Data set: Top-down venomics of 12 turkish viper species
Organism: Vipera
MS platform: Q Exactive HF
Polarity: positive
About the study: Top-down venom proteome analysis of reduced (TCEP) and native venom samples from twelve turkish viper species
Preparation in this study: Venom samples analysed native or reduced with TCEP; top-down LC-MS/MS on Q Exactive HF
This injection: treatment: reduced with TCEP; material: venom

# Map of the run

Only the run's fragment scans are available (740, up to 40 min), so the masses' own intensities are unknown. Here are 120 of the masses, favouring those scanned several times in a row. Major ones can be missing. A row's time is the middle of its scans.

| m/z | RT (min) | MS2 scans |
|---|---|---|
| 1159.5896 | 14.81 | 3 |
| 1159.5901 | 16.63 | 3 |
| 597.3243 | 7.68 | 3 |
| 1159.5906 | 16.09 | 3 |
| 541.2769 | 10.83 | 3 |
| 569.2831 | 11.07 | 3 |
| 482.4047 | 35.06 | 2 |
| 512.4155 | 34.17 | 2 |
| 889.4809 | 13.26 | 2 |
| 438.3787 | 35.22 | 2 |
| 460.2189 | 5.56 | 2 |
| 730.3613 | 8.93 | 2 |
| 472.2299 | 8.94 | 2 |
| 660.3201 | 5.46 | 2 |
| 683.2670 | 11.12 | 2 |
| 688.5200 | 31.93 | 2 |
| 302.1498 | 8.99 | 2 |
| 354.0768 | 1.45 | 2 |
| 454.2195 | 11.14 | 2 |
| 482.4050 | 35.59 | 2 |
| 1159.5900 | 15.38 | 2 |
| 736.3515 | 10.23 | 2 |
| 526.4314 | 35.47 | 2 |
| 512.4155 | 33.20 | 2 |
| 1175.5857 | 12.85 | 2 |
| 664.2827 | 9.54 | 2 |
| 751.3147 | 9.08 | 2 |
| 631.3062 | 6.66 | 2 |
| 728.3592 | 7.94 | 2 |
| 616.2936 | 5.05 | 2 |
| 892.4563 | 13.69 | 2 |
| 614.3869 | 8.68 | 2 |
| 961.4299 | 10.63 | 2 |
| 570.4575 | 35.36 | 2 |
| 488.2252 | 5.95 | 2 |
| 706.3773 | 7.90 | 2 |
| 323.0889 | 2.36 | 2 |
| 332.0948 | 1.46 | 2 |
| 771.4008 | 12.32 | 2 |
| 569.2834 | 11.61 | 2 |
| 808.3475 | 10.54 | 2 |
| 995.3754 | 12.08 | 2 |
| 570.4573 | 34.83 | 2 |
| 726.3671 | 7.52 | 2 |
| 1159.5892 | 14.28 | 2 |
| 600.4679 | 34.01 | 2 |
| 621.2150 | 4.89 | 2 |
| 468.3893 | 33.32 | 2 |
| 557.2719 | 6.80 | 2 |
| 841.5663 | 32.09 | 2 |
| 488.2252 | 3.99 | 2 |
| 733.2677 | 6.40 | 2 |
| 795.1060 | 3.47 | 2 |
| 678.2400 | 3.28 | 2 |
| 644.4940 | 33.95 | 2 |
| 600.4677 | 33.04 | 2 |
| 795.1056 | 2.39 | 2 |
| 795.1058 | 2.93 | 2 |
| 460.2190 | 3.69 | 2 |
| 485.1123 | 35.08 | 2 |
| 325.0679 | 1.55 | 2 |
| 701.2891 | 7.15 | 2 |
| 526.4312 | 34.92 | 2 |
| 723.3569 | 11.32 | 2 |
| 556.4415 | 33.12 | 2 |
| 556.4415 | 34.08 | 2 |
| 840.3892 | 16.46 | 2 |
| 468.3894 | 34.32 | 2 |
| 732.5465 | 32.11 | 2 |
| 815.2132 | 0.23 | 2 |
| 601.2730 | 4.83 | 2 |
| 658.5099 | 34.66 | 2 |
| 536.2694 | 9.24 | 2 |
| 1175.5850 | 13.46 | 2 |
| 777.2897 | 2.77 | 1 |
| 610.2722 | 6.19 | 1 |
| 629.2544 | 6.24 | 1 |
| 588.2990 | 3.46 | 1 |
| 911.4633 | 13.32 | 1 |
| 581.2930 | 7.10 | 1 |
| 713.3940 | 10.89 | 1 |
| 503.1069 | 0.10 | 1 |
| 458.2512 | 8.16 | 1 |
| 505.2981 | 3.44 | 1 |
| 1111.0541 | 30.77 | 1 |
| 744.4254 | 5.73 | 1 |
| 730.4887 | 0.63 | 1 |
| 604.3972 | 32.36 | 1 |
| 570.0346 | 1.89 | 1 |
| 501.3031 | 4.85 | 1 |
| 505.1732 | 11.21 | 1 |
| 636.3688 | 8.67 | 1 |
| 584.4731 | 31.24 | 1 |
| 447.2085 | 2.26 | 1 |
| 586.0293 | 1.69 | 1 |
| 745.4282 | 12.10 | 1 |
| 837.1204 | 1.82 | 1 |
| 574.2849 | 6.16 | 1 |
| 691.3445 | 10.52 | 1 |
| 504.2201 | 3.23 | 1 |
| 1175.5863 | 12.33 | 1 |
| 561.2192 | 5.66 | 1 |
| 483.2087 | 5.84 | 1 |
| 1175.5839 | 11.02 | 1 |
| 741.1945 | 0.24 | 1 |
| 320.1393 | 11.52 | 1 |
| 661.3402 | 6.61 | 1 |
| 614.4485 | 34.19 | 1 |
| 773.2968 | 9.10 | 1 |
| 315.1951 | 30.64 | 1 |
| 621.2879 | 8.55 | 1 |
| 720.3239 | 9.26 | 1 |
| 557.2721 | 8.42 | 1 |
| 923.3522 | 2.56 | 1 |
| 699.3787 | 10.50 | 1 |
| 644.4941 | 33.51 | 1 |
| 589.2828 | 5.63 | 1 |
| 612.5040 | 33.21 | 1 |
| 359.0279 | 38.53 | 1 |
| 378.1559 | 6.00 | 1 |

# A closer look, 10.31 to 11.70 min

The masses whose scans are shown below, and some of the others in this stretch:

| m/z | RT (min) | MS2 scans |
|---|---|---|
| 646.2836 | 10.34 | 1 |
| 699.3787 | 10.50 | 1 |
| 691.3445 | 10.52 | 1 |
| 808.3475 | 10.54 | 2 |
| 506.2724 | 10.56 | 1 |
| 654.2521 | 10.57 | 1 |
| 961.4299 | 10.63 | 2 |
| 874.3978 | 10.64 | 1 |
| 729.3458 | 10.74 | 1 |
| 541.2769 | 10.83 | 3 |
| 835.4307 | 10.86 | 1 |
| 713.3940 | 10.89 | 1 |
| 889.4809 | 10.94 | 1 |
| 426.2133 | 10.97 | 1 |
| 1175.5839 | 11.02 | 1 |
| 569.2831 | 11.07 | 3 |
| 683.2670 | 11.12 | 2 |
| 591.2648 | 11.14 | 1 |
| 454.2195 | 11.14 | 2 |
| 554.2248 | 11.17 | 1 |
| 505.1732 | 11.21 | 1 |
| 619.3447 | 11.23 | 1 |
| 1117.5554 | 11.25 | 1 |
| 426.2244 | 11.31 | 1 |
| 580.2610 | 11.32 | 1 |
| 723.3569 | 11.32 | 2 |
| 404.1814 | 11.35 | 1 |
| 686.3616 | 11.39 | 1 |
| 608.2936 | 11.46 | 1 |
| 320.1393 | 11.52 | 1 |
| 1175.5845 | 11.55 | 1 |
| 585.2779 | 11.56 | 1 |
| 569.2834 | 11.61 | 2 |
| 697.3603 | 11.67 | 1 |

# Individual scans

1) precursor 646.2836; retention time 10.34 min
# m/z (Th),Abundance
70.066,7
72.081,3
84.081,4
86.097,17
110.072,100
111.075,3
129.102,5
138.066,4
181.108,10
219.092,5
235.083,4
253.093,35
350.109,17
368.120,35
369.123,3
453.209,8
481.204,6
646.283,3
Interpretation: Small ions: 110.072 C5H8N3+, 86.097 C5H12N+, 70.066 C4H8N+. Possible markers: 110.072 (histidine immonium), 86.097 (leucine or isoleucine immonium).

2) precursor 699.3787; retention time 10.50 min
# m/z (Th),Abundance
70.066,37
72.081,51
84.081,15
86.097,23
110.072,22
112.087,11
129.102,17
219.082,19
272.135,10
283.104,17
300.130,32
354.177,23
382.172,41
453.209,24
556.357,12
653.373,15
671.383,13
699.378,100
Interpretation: Candidate ion formulas, none certain: C38H48FN8O4+ 0.86. The first would be C38H47FN8O4 as [M+H]+. Assuming C38H48FN8O4+: assigned product ions: 671.383 C37H48FN8O3+, 653.373 C37H46FN8O2+, 453.209 C28H26FN4O+, 382.172 C25H21FN3+, 272.135 C10H18N5O4+, 112.087 C5H10N3+, 110.072 C5H8N3+, 86.097 C5H12N+, 84.081 C5H10N+, 72.081 C4H10N+, 70.066 C4H8N+.

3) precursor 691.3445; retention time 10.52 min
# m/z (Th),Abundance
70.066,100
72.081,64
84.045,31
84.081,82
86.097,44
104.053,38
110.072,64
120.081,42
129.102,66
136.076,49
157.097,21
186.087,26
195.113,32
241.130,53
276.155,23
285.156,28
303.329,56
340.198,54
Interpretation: Small ions: 157.097 C7H13N2O2+, 136.076 C8H10NO+, 120.081 C8H10N+, 110.072 C5H8N3+, 86.097 C5H12N+, 84.081 C5H10N+, 84.045 C4H6NO+, 72.081 C4H10N+, 70.066 C4H8N+. Possible markers: 136.076 (tyrosine immonium), 120.081 (phenylalanine immonium), 110.072 (histidine immonium).

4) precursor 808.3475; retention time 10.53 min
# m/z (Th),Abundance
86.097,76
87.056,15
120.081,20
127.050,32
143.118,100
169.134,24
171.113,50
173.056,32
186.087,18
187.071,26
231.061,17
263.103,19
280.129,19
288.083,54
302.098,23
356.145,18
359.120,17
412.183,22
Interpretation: Small ions: 173.056 C6H9N2O4+, 171.113 C8H15N2O2+, 169.134 C9H17N2O+, 143.118 C7H15N2O+, 127.050 C5H7N2O2+, 120.081 C8H10N+, 87.056 C3H7N2O+, 86.097 C5H12N+. Possible markers: 120.081 (phenylalanine immonium), 86.097 (leucine or isoleucine immonium).

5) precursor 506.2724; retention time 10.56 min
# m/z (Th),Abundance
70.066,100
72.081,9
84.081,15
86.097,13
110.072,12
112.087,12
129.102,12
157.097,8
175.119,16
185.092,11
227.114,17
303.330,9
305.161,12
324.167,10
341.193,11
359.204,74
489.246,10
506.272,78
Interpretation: Small ions: 157.097 C7H13N2O2+, 112.087 C5H10N3+, 110.072 C5H8N3+, 86.097 C5H12N+, 84.081 C5H10N+, 72.081 C4H10N+, 70.066 C4H8N+. Possible markers: 70.066 (proline immonium).

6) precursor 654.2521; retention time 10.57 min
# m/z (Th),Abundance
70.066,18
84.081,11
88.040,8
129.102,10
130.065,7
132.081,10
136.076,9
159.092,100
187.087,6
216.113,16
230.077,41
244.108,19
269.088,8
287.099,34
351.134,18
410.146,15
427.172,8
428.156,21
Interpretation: Small ions: 159.092 C10H11N2+, 136.076 C8H10NO+, 132.081 C9H10N+, 130.065 C9H8N+, 88.040 C3H6NO2+, 84.081 C5H10N+, 70.066 C4H8N+. Possible markers: 159.092 (tryptophan immonium), 70.066 (proline immonium).

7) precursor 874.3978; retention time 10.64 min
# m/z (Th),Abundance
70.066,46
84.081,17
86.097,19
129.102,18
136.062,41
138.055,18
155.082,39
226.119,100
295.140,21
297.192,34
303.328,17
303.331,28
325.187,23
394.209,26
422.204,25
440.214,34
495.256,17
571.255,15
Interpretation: Small ions: 155.082 C7H11N2O2+, 138.055 C7H8NO2+, 136.062 C5H6N5+, 86.097 C5H12N+, 84.081 C5H10N+, 70.066 C4H8N+. Possible markers: 136.062 (protonated adenine), 86.097 (leucine or isoleucine immonium), 84.081 (lysine or pipecolate immonium).

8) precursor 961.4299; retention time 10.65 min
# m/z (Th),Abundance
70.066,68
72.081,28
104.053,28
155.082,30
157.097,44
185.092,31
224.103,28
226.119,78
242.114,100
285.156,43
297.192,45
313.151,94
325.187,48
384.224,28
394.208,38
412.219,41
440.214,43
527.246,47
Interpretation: Small ions: 157.097 C7H13N2O2+, 155.082 C7H11N2O2+, 72.081 C4H10N+, 70.066 C4H8N+. Possible markers: 70.066 (proline immonium).

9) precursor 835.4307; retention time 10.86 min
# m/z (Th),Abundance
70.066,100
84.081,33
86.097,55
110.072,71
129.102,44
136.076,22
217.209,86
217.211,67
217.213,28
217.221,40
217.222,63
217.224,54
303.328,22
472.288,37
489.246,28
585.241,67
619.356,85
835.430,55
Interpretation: Small ions: 136.076 C8H10NO+, 110.072 C5H8N3+, 86.097 C5H12N+, 84.081 C5H10N+, 70.066 C4H8N+. Possible markers: 136.076 (tyrosine immonium), 110.072 (histidine immonium), 86.097 (leucine or isoleucine immonium).

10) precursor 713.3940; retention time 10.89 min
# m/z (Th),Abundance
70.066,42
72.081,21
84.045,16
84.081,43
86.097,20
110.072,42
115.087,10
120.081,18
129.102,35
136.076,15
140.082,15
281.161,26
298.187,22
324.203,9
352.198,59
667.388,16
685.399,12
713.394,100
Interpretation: Best formula C39H49FN8O4 as [M+H]+; not identified further.
Peaks: 70.066 = C4H8N+; 72.081 = C4H10N+; 84.045 = C4H6NO+; 84.081 = C5H10N+; 86.097 = C5H12N+; 110.072 = C5H8N3+; 115.087 = C5H11N2O+; 120.081 = C8H10N+; 136.076 = C8H10NO+; 140.082 = C6H10N3O+; 281.161 = C13H21N4O3+; 667.388 = C38H48FN8O2+ (CH2O2 lost); 685.399 = C38H50FN8O3+ (CO lost); 713.394 = C39H50FN8O4+ precursor

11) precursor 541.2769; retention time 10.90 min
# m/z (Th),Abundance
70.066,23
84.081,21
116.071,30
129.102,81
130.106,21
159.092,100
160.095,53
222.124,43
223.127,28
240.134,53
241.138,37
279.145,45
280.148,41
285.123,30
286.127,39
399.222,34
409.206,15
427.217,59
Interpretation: C27H37N6O6+; most likely C27H36N6O6 as [M+H]+. No structure assigned.
Peaks: 70.066 = C4H8N+; 84.081 = C5H10N+; 116.071 = C5H10NO2+; 159.092 = C10H11N2+; 222.124 = C11H16N3O2+; 240.134 = C11H18N3O3+; 279.145 = C13H19N4O3+

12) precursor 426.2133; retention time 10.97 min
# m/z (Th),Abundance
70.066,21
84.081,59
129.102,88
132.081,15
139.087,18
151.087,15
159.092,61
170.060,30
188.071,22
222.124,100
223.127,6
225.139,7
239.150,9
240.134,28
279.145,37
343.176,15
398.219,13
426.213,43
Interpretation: Ion formula C22H28N5O4+; adduct and structure open.
Peaks: 70.066 = C4H8N+; 84.081 = C5H10N+; 132.081 = C9H10N+; 139.087 = C7H11N2O+; 151.087 = C8H11N2O+; 159.092 = C10H11N2+; 170.060 = C11H8NO+; 188.071 = C11H10NO2+; 222.124 = C11H16N3O2+; 225.139 = C15H17N2+; 239.150 = C11H19N4O2+; 240.134 = C11H18N3O3+; 279.145 = C13H19N4O3+; 426.213 = C22H28N5O4+ precursor

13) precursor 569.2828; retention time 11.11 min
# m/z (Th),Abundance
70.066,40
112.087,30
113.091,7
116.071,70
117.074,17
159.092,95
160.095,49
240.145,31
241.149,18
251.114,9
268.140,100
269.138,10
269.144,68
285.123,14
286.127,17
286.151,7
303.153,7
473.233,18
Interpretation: C27H37N8O6+; most likely C27H36N8O6 as [M+H]+. No structure assigned. Likely class: Polypeptides.
Candidates for C27H36N8O6 [M+H]+, with the chance of each: N=C(N)NCCCC(NC(=O)C1CCC(=O)N1)C(=O)NC(Cc1c[nH]c2ccccc12)C(=O)N1CCCC1C(=O)O (in silico), p=0.21; none of these, p=0.79
Peaks: 70.066 = C4H8N+; 112.087 = C5H10N3+; 116.071 = C5H10NO2+; 159.092 = C10H11N2+; 251.114 = C11H15N4O3+; 269.138 = C12H19N3O4+•; 286.127 = C9H16N7O4+; 303.153 = C9H19N8O4+

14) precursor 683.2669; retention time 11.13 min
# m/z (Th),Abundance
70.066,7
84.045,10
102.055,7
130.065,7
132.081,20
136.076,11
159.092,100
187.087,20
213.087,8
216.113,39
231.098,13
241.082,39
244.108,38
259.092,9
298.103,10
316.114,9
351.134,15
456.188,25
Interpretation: [M+H]+ of C32H38N6O11; a weak lead is NC(CCC(=O)O)C(=O)NC(Cc1c[nH]c2ccccc12)C(=O)NC(CCC(=O)O)C(=O)NC(Cc1ccc(O)cc1)C(=O)NCC(=O)O or something close to it.
Peaks: 70.066 = C4H8N+; 84.045 = C4H6NO+; 102.055 = C4H8NO2+; 130.065 = C9H8N+; 132.081 = C9H10N+; 136.076 = C8H10NO+; 159.092 = C10H11N2+; 187.087 = C11H11N2O+; 213.087 = C9H13N2O4+; 216.113 = C12H14N3O+; 231.098 = C9H15N2O5+; 241.082 = C10H13N2O5+; 244.108 = C13H14N3O2+; 259.092 = C10H15N2O6+; 298.103 = C12H16N3O6+; 351.134 = C18H17N5O3+•; 456.188 = C21H30NO10+

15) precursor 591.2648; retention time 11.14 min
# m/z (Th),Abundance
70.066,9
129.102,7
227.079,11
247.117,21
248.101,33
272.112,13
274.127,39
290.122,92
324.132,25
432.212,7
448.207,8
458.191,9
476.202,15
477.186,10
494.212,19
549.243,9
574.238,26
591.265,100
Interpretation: Elutes with scan 13, and together they fit one molecule, C27H36N8O6, as [M+H]+ there and [M+Na]+ here. So this ion is probably C27H36N8NaO6+.
Candidates for C27H36N8O6 [M+Na]+, with the chance of each: N=C(N)NCCCC(NC(=O)C1CCC(=O)N1)C(=O)NC(Cc1c[nH]c2ccccc12)C(=O)N1CCCC1C(=O)O (in silico), p=0.16; none of these, p=0.84
Peaks: 70.066 = C4H8N+; 324.132 = C13H18N5O5+; 477.186 = C22H26N6NaO5+; 574.238 = C27H33N7NaO6+ (NH3 lost); 591.265 = C27H36N8NaO6+ precursor

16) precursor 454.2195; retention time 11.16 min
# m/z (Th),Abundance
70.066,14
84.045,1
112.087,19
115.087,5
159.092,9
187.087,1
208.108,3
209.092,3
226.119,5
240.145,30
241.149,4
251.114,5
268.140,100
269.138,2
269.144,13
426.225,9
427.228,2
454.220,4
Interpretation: Small ions: 159.092 C10H11N2+, 112.087 C5H10N3+, 70.066 C4H8N+.

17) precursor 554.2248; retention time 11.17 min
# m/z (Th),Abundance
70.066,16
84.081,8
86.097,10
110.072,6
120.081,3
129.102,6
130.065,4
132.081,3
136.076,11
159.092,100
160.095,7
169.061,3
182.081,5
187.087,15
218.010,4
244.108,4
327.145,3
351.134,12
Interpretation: Small ions: 159.092 C10H11N2+, 136.076 C8H10NO+, 110.072 C5H8N3+, 86.097 C5H12N+, 84.081 C5H10N+, 70.066 C4H8N+. Possible markers: 159.092 (tryptophan immonium), 70.066 (proline immonium).

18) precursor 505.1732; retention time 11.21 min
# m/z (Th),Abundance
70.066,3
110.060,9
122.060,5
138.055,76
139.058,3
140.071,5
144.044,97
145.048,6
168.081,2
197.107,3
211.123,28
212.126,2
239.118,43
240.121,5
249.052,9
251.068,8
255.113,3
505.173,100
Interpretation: Small ions: 144.044 C9H6NO+, 138.055 C7H8NO2+, 110.060 C6H8NO+.

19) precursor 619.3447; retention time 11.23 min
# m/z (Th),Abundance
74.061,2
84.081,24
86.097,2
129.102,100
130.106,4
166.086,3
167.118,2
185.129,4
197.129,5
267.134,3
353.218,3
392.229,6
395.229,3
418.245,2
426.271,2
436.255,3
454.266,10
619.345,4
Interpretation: Ion formula probably C30H47N6O8+. This spectrum alone may not be enough to confirm it.
Peaks: 84.081 = C5H10N+; 185.129 = C9H17N2O2+; 197.129 = C10H17N2O2+; 392.229 = C18H34NO8+; 619.345 = C30H47N6O8+ precursor

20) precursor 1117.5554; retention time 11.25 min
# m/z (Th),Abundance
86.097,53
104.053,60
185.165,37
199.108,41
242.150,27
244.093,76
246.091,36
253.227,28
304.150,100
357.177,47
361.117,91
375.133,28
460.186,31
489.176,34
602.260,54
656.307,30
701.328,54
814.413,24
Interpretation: Small ions: 86.097 C5H12N+. Possible markers: 86.097 (leucine or isoleucine immonium).

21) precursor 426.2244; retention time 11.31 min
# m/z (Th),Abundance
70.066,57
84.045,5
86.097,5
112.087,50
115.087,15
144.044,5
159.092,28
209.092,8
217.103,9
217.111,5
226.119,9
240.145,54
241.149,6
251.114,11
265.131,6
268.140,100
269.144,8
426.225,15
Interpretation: Ion formula probably C21H28N7O3+.
Peaks: 70.066 = C4H8N+; 84.045 = C4H6NO+; 86.097 = C5H12N+; 112.087 = C5H10N3+; 115.087 = C5H11N2O+; 144.044 = C9H6NO+; 159.092 = C10H11N2+; 209.092 = C10H13N2O3+; 226.119 = C10H16N3O3+; 240.145 = C10H18N5O2+; 251.114 = C11H15N4O3+; 265.131 = C12H17N4O3+; 268.140 = C11H18N5O3+; 426.225 = C21H28N7O3+ precursor

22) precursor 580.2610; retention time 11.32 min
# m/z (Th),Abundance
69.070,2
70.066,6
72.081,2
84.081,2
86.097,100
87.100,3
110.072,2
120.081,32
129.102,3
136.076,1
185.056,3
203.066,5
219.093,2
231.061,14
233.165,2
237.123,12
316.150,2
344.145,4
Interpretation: Small ions: 120.081 C8H10N+, 86.097 C5H12N+, 70.066 C4H8N+. Possible markers: 120.081 (phenylalanine immonium), 86.097 (leucine or isoleucine immonium).

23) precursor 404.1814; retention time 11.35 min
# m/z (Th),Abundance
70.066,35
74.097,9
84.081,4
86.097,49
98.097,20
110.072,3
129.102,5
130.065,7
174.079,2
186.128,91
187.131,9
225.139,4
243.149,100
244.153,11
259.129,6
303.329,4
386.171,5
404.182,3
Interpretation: C20H26N3O6+; most likely C20H25N3O6 as [M+H]+. No structure assigned.
Candidates for C20H25N3O6 [M+H]+, with the chance of each: CCC(C)C(NC(=O)Cc1c[nH]c2ccccc12)C(=O)NC(CC(=O)O)C(=O)O (in silico), p=0.20; none of these, p=0.80
Peaks: 70.066 = C4H8N+; 74.097 = C4H12N+; 84.081 = C5H10N+; 86.097 = C5H12N+; 98.097 = C6H12N+; 130.065 = C9H8N+; 186.128 = C13H16N+; 225.139 = C15H17N2+; 243.149 = C15H19N2O+; 259.129 = C11H19N2O5+; 404.182 = C20H26N3O6+ precursor

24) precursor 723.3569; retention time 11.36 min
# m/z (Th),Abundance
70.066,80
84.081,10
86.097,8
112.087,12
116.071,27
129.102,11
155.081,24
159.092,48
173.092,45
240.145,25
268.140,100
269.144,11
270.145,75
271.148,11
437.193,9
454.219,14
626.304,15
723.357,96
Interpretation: C34H47N10O8+; most likely C34H46N10O8 as [M+H]+. No structure assigned. Likely class: Polypeptides.
Candidates for C34H46N10O8 [M+H]+, with the chance of each: N=C(N)NCCCC(NC(=O)C1CCC(=O)N1)C(=O)NC(Cc1c[nH]c2ccccc12)C(=O)N1CCCC1C(=O)NCC(=O)N1CCCC1C(=O)O (in silico), p=0.20; none of these, p=0.80
Peaks: 70.066 = C4H8N+; 84.081 = C5H10N+; 86.097 = C5H12N+; 112.087 = C5H10N3+; 116.071 = C5H10NO2+; 155.081 = C7H11N2O2+; 159.092 = C10H11N2+; 173.092 = C7H13N2O3+; 437.193 = C21H29N2O8+; 454.219 = C21H32N3O8+; 723.357 = C34H47N10O8+ precursor

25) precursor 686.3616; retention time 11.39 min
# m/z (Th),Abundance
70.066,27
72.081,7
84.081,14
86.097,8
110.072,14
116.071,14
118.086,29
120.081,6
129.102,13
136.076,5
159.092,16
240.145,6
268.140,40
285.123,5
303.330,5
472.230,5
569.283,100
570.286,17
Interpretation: Small ions: 159.092 C10H11N2+, 136.076 C8H10NO+, 120.081 C8H10N+, 118.086 C5H12NO2+, 116.071 C5H10NO2+, 110.072 C5H8N3+, 86.097 C5H12N+, 84.081 C5H10N+, 72.081 C4H10N+, 70.066 C4H8N+. Possible markers: 159.092 (tryptophan immonium), 70.066 (proline immonium).

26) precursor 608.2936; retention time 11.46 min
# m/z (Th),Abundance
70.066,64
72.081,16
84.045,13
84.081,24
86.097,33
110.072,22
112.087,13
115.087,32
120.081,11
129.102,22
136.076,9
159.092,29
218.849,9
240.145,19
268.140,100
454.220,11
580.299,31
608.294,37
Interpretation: C29H38N9O6+; most likely C29H37N9O6 as [M+H]+. No structure assigned.
Candidates for C29H37N9O6 [M+H]+, with the chance of each: N=C(N)NCCCC(NC(=O)C1CCC(=O)N1)C(=O)NC(Cc1c[nH]c2ccccc12)C(=O)N1CCCC1C(=O)N=CC=O (in silico), p=0.10; none of these, p=0.90
Peaks: 70.066 = C4H8N+; 72.081 = C4H10N+; 84.045 = C4H6NO+; 84.081 = C5H10N+; 86.097 = C5H12N+; 110.072 = C5H8N3+; 112.087 = C5H10N3+; 115.087 = C5H11N2O+; 120.081 = C8H10N+; 136.076 = C8H10NO+; 159.092 = C10H11N2+; 268.140 = C11H18N5O3+; 608.294 = C29H38N9O6+ precursor

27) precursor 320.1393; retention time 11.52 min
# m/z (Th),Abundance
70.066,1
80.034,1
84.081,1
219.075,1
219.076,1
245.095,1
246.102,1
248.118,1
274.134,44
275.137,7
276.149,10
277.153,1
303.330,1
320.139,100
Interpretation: Ion formula probably C19H18N3O2+.

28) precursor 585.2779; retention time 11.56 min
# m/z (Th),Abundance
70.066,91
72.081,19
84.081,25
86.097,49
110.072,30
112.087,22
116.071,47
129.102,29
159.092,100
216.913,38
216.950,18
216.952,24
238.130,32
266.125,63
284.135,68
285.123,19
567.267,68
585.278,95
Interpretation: Ion formula probably C27H37N8O7+.
Peaks: 70.066 = C4H8N+; 72.081 = C4H10N+; 84.081 = C5H10N+; 86.097 = C5H12N+; 110.072 = C5H8N3+; 112.087 = C5H10N3+; 116.071 = C5H10NO2+; 159.092 = C10H11N2+; 585.278 = C27H37N8O7+ precursor

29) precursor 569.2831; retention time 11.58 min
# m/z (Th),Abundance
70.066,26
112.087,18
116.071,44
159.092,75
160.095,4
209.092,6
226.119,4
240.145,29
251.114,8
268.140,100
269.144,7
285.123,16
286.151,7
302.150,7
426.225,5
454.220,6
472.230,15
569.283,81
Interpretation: C27H37N8O6+; most likely C27H36N8O6 as [M+H]+. No structure assigned. Likely class: Polypeptides.
Candidates for C27H36N8O6 [M+H]+, with the chance of each: N=C(N)NCCCC(NC(=O)C1CCC(=O)N1)C(=O)NC(Cc1c[nH]c2ccccc12)C(=O)N1CCCC1C(=O)O (in silico), p=0.21; none of these, p=0.79
Peaks: 70.066 = C4H8N+; 112.087 = C5H10N3+; 116.071 = C5H10NO2+; 159.092 = C10H11N2+; 209.092 = C10H13N2O3+; 226.119 = C10H16N3O3+; 251.114 = C11H15N4O3+; 569.283 = C27H37N8O6+ precursor

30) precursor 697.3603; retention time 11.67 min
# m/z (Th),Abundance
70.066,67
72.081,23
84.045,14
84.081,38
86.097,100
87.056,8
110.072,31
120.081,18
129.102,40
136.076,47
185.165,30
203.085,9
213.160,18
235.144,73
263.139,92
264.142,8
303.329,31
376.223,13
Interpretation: Small ions: 136.076 C8H10NO+, 120.081 C8H10N+, 110.072 C5H8N3+, 87.056 C3H7N2O+, 86.097 C5H12N+, 84.081 C5H10N+, 84.045 C4H6NO+, 72.081 C4H10N+, 70.066 C4H8N+. Possible markers: 136.076 (tyrosine immonium), 120.081 (phenylalanine immonium), 110.072 (histidine immonium).

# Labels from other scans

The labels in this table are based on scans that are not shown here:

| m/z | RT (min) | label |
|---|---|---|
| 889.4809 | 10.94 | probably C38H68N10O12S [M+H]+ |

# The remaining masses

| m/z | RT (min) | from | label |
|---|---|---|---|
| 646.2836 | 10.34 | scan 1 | not assigned |
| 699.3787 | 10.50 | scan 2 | not assigned |
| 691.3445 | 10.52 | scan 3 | not assigned |
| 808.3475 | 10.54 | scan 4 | not assigned |
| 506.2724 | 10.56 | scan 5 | not assigned |
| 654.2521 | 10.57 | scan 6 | not assigned |
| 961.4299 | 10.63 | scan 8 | not assigned |
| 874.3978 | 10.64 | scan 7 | not assigned |
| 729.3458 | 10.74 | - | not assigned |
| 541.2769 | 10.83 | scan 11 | probably C27H36N6O6 [M+H]+ |
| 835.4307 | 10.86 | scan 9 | not assigned |
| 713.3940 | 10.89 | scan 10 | probably C39H49FN8O4 [M+H]+ |
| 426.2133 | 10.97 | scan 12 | C22H28N5O4+ |
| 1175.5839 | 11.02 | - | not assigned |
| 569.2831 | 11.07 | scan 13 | probably C27H36N8O6 [M+H]+ |
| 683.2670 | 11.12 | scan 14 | tentatively NC(CCC(=O)O)C(=O)NC(Cc1c[nH]c2ccccc12)C(=O)NC(CCC(=O)O)C(=O)NC(Cc1ccc(O)cc1)C(=O)NCC(=O)O or an isomer, C32H38N6O11 [M+H]+ |
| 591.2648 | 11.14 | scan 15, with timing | probably [M+Na]+ of the molecule that gives 569.2831 (C27H36N8O6) |
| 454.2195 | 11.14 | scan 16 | not assigned |
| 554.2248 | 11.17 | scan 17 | not assigned |
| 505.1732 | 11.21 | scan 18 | not assigned |
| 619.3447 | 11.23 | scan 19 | tentatively C30H47N6O8+ |
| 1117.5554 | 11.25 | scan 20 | not assigned |
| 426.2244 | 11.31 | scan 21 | tentatively C21H28N7O3+ |
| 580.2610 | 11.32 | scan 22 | not assigned |
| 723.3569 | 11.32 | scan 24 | probably C34H46N10O8 [M+H]+ |
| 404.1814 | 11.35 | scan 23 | probably C20H25N3O6 [M+H]+ |
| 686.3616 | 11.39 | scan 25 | not assigned |
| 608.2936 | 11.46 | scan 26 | probably C29H37N9O6 [M+H]+ |
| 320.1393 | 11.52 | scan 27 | tentatively C19H18N3O2+ |
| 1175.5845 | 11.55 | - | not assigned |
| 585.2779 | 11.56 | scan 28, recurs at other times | tentatively C27H37N8O7+ (perhaps background, or a peak's tail) |
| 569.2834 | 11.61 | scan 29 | probably C27H36N8O6 [M+H]+ |
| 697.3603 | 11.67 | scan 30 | not assigned |

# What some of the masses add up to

- At 11.07 min, 2 masses probably come from one molecule, C27H36N8O6: 569.2831 [M+H]+ and 591.2648 [M+Na]+.